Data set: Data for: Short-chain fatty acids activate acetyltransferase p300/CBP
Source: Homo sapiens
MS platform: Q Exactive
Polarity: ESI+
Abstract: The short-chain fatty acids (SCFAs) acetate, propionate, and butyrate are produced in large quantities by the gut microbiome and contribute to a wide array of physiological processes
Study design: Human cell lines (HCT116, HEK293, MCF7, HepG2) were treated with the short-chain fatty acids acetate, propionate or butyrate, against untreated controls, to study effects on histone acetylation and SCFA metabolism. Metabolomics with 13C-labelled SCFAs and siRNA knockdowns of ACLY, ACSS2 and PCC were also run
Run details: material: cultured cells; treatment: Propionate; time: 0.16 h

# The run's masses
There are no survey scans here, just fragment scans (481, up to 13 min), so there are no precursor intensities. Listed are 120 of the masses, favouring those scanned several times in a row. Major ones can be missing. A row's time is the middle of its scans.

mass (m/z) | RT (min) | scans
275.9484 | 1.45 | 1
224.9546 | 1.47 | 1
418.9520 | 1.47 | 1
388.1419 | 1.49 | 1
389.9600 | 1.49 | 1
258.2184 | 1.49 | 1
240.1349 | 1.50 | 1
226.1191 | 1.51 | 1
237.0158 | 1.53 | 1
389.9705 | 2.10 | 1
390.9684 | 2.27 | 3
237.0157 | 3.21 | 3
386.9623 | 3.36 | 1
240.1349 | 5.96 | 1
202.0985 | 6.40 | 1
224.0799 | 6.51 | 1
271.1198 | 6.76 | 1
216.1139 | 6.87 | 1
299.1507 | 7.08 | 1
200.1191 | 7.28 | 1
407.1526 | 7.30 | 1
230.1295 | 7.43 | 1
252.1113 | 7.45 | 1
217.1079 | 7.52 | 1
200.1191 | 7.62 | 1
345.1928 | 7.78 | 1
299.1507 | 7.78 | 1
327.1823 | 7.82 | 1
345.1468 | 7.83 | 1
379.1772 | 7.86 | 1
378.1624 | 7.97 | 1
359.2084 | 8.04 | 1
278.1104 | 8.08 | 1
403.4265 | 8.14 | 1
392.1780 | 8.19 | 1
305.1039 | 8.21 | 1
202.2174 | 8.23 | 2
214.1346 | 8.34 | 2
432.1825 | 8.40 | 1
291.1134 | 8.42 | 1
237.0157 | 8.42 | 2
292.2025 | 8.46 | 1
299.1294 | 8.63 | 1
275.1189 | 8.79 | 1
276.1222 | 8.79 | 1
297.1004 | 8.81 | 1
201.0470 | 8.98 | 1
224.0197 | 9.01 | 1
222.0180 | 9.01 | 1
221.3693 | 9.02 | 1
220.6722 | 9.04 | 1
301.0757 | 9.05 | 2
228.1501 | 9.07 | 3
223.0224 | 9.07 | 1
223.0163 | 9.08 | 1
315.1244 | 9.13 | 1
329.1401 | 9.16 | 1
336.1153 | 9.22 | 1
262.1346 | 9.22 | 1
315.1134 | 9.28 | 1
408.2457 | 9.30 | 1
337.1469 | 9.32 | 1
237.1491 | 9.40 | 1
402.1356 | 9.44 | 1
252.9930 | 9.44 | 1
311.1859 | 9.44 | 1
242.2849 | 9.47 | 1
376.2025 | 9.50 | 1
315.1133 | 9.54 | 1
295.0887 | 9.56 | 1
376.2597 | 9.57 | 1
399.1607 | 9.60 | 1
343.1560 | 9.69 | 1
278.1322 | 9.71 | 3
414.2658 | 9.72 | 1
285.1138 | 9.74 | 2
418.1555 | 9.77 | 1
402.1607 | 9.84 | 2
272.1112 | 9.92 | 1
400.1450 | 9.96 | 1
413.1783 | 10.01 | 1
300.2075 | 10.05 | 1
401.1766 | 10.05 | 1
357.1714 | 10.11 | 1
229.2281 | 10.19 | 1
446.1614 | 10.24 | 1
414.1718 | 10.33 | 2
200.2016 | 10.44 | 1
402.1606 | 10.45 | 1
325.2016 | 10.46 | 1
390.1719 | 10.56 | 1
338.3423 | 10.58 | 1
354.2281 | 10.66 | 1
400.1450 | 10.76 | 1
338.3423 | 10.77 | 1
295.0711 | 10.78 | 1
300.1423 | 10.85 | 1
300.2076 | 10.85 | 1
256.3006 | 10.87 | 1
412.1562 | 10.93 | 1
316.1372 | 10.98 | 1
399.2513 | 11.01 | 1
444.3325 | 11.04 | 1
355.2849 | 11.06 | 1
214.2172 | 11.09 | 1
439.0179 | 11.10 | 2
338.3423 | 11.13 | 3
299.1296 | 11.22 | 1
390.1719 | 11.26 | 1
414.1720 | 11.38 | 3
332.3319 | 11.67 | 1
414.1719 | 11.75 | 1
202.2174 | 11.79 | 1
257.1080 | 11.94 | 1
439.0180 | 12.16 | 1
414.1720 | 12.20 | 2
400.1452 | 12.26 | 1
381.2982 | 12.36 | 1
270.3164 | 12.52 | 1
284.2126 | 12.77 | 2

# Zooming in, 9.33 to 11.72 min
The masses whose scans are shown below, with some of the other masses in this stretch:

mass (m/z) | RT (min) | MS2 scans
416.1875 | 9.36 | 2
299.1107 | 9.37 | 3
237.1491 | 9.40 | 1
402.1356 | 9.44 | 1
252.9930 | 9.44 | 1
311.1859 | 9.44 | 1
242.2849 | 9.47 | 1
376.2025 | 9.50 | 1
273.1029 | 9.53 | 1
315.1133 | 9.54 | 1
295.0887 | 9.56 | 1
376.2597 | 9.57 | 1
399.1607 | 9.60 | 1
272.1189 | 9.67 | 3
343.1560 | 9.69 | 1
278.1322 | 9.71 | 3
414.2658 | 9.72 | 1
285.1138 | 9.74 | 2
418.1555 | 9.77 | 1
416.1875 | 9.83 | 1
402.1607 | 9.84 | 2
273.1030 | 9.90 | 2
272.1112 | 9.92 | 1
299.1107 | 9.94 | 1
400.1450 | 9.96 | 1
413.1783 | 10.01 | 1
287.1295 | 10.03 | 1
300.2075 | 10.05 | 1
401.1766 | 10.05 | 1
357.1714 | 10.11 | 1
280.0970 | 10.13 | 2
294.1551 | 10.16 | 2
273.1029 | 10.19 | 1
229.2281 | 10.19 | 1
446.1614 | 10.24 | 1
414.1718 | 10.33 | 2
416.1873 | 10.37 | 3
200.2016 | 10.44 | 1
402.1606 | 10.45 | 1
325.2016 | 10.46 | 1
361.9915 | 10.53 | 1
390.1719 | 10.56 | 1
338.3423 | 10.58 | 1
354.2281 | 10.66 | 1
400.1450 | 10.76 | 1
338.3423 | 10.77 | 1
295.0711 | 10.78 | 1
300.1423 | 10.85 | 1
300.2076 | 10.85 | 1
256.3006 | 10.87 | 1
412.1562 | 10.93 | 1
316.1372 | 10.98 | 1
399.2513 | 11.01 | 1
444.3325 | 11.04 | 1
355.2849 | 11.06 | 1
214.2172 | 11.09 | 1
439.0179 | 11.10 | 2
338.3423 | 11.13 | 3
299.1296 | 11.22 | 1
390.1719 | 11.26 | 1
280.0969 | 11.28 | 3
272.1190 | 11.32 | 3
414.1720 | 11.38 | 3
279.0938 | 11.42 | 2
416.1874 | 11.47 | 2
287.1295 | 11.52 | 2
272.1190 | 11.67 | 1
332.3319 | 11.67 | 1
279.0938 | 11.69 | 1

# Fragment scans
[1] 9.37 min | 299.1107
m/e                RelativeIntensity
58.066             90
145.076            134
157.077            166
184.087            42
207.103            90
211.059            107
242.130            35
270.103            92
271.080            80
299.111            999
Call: Tentative composition C12H20NaO7+.

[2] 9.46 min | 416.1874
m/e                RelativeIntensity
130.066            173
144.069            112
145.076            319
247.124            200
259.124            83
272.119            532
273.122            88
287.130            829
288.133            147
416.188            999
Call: Low-mass fragments fit 145.076 C9H9N2+, 130.066 C9H8N+. Possible markers: 130.066 (indole methylene).

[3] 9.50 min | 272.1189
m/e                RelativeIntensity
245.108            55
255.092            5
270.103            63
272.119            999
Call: C18H14N3+; most likely C18H13N3 as [M+H]+. No structure assigned.

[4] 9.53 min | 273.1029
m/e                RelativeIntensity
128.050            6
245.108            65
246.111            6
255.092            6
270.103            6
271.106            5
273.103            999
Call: Tentative composition C18H13N2O+.
Peak formulas, by exact mass: 273.103 C18H13N2O+ (precursor); 255.092 C18H11N2+ (loss of H2O); 245.108 C17H13N2+ (loss of CO); 128.050 C9H6N+

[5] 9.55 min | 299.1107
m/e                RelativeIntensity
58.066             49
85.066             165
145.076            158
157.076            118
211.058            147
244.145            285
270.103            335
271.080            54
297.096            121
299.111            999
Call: Ion formula C12H20NaO7+; adduct and structure open. A better scan would help confirm this.

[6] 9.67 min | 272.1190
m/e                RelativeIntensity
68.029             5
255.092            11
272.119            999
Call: C18H14N3+; most likely C18H13N3 as [M+H]+. No structure assigned.
Peak formulas, by exact mass: 272.119 C18H14N3+ (precursor); 255.092 C18H11N2+ (loss of NH3)

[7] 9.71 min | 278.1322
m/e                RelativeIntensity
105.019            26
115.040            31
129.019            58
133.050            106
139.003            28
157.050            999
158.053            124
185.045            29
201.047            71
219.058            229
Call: [M+H]+ of C12H20O7, probably Triethyl citrate, CCOC(=O)CC(O)(CC(=O)OCC)C(=O)OCC. The selected precursor is its M+1 isotope peak.

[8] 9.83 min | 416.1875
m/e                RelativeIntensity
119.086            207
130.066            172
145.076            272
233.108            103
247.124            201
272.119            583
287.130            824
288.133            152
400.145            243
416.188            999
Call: Low-mass fragments fit 145.076 C9H9N2+, 130.066 C9H8N+, 119.086 C9H11+. Possible markers: 130.066 (indole methylene).

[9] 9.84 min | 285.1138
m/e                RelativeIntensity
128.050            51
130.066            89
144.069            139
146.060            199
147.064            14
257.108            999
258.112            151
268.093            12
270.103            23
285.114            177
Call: Tentative composition C18H13N4+.

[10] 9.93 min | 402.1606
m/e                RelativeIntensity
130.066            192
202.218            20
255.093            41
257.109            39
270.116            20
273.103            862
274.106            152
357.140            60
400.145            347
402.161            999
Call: Low-mass fragments fit 130.066 C9H8N+. Possible markers: 130.066 (indole methylene). Tentative formulas, best first: C27H20N3O+, score 0.14.

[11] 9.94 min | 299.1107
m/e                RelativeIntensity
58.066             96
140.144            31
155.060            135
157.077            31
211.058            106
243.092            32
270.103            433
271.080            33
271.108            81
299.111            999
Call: Ion formula C12H20NaO7+; adduct and structure open.

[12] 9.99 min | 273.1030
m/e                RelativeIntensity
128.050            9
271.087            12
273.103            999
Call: Ion formula C18H13N2O+; adduct and structure open.

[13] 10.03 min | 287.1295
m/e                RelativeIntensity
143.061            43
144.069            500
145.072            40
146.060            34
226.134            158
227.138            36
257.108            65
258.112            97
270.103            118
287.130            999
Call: Tentative composition C18H15N4+.
Peak formulas, by exact mass: 287.130 C18H15N4+ (precursor); 270.103 C18H12N3+ (loss of NH3); 144.069 C9H8N2+•; 143.061 C9H7N2+

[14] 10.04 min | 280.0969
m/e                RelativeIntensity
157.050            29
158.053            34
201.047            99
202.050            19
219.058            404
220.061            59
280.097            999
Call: Tentative composition C18H16OP+. The selected precursor is its M+1 isotope peak.

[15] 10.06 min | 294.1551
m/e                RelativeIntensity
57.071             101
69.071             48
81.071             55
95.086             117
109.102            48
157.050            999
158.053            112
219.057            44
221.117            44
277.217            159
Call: Triethyl citrate, CCOC(=O)CC(O)(CC(=O)OCC)C(=O)OCC; C12H20O7, [M+NH4]+. No standard was run. Class: Carboxylic acids and derivatives.
Peak formulas, by exact mass: 157.050 C7H9O4+; 109.102 C8H13+; 95.086 C7H11+; 81.071 C6H9+; 69.071 C5H9+; 57.071 C4H9+
Structure candidates for C12H20O7 [M+NH4]+, most likely first: Triethyl citrate, CCOC(=O)CC(O)(CC(=O)OCC)C(=O)OCC, p=90%; other, p=10%

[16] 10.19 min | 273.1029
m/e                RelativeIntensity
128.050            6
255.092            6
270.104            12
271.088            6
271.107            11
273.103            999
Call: Ion formula C18H13N2O+; adduct and structure open. A better scan would help confirm this.

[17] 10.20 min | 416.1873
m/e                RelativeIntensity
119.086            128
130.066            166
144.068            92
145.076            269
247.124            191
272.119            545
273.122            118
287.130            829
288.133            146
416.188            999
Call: Low-mass fragments fit 145.076 C9H9N2+, 130.066 C9H8N+, 119.086 C9H11+. Possible markers: 130.066 (indole methylene).

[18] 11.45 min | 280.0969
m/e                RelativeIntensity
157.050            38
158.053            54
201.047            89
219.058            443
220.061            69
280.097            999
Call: Tentative composition C18H16OP+. The selected precursor is its M+1 isotope peak.

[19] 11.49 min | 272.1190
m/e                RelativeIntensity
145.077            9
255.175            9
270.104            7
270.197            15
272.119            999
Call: Ion formula C18H14N3+; adduct and structure open. A better scan would help confirm this.

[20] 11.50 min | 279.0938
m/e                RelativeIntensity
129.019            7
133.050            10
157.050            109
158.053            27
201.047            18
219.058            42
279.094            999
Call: Tentative composition C18H16OP+.

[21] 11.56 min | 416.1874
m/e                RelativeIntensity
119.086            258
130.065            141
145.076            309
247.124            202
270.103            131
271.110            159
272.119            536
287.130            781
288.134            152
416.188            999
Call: Low-mass fragments fit 145.076 C9H9N2+, 130.065 C9H8N+, 119.086 C9H11+. Possible markers: 130.065 (indole methylene).

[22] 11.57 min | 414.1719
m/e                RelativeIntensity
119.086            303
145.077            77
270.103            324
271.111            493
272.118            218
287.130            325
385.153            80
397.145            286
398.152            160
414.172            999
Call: Neutral losses: NH3 to 397.145. Low-mass fragments fit 145.077 C9H9N2+, 119.086 C9H11+. Tentative formulas, best first: C24H26ClN3Na+, score 0.25; C27H20N5+, score 0.08.

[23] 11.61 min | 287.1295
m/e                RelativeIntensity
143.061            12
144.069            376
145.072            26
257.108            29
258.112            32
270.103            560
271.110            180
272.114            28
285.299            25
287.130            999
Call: Tentative composition C18H15N4+.
Peak formulas, by exact mass: 287.130 C18H15N4+ (precursor); 271.110 C18H13N3+•; 270.103 C18H12N3+ (loss of NH3); 144.069 C9H8N2+•

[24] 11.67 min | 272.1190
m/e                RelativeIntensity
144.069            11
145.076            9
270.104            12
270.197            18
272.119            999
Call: Tentative composition C18H14N3+.

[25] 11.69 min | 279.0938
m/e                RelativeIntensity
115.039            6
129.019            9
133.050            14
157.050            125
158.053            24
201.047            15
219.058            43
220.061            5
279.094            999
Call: Tentative composition C18H16OP+.

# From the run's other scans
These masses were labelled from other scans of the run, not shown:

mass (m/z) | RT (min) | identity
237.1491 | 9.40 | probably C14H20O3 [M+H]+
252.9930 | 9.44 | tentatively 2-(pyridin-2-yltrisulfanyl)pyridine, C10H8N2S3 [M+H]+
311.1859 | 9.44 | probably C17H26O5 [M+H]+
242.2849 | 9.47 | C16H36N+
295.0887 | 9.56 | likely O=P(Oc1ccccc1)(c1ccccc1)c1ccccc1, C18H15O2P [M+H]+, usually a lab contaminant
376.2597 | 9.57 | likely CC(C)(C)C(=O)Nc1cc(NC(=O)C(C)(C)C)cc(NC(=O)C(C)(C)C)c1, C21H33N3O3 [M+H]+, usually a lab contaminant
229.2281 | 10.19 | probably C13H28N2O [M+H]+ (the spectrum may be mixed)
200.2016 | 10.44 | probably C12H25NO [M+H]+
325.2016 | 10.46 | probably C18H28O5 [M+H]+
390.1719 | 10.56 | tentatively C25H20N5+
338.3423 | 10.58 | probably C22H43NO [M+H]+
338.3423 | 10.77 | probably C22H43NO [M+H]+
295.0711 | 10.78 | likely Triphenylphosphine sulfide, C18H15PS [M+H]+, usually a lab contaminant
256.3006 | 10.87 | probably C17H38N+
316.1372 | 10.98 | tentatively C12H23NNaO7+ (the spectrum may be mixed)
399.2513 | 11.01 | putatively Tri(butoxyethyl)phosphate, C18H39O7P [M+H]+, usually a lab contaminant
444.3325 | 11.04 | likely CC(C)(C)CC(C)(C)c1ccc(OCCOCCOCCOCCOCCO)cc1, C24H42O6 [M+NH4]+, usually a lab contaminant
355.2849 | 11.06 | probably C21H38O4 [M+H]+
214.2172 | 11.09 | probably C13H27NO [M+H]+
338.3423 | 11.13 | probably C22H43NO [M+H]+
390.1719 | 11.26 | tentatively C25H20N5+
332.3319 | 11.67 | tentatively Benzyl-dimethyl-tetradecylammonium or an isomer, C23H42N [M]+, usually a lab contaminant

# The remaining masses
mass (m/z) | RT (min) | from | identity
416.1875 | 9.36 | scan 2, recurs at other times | unknown (perhaps background, or a peak's tail)
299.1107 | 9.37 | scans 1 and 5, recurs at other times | tentatively C12H20NaO7+ (perhaps background, or a peak's tail)
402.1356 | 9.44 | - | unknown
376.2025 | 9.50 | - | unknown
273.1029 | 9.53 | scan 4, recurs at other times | tentatively C18H13N2O+ (perhaps background, or a peak's tail)
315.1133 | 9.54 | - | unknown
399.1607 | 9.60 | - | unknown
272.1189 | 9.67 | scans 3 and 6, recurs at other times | probably C18H13N3 [M+H]+ (perhaps background, or a peak's tail)
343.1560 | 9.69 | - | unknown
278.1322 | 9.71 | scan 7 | perhaps an isotope peak of C12H21O7+
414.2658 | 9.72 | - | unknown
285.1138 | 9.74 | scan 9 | tentatively C18H13N4+
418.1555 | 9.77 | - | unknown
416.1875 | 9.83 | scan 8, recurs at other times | unknown (perhaps background, or a peak's tail)
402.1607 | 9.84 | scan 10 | unknown
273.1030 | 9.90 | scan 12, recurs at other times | probably C18H13N2O+ (perhaps background, or a peak's tail)
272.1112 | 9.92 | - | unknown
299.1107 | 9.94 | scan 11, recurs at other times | probably C12H20NaO7+ (perhaps background, or a peak's tail)
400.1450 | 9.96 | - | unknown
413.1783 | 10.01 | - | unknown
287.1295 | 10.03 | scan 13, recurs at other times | tentatively C18H15N4+ (perhaps background, or a peak's tail)
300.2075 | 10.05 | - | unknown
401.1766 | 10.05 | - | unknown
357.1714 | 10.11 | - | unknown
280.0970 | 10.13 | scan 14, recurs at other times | perhaps an isotope peak of C18H16OP+ (perhaps background, or a peak's tail)
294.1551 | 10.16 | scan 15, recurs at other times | Triethyl citrate, C12H20O7 [M+NH4]+, usually a lab contaminant (perhaps background, or a peak's tail)
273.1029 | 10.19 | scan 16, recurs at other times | probably C18H13N2O+ (perhaps background, or a peak's tail)
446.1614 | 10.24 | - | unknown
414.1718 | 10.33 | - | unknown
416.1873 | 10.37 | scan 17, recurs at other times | unknown (perhaps background, or a peak's tail)
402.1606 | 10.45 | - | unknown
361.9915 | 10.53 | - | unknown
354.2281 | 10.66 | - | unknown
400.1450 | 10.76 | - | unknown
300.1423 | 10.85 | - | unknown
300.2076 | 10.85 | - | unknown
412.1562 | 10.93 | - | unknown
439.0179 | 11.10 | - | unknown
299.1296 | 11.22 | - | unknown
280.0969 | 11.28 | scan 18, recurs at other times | perhaps an isotope peak of C18H16OP+ (perhaps background, or a peak's tail)
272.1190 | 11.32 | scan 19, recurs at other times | probably C18H14N3+ (perhaps background, or a peak's tail)
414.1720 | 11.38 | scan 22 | unknown
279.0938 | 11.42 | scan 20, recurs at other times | tentatively C18H16OP+ (perhaps background, or a peak's tail)
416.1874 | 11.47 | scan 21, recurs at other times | unknown (perhaps background, or a peak's tail)
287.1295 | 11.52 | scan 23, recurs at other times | tentatively C18H15N4+ (perhaps background, or a peak's tail)
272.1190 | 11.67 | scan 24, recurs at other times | tentatively C18H14N3+ (perhaps background, or a peak's tail)
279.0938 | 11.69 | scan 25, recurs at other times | tentatively C18H16OP+ (perhaps background, or a peak's tail)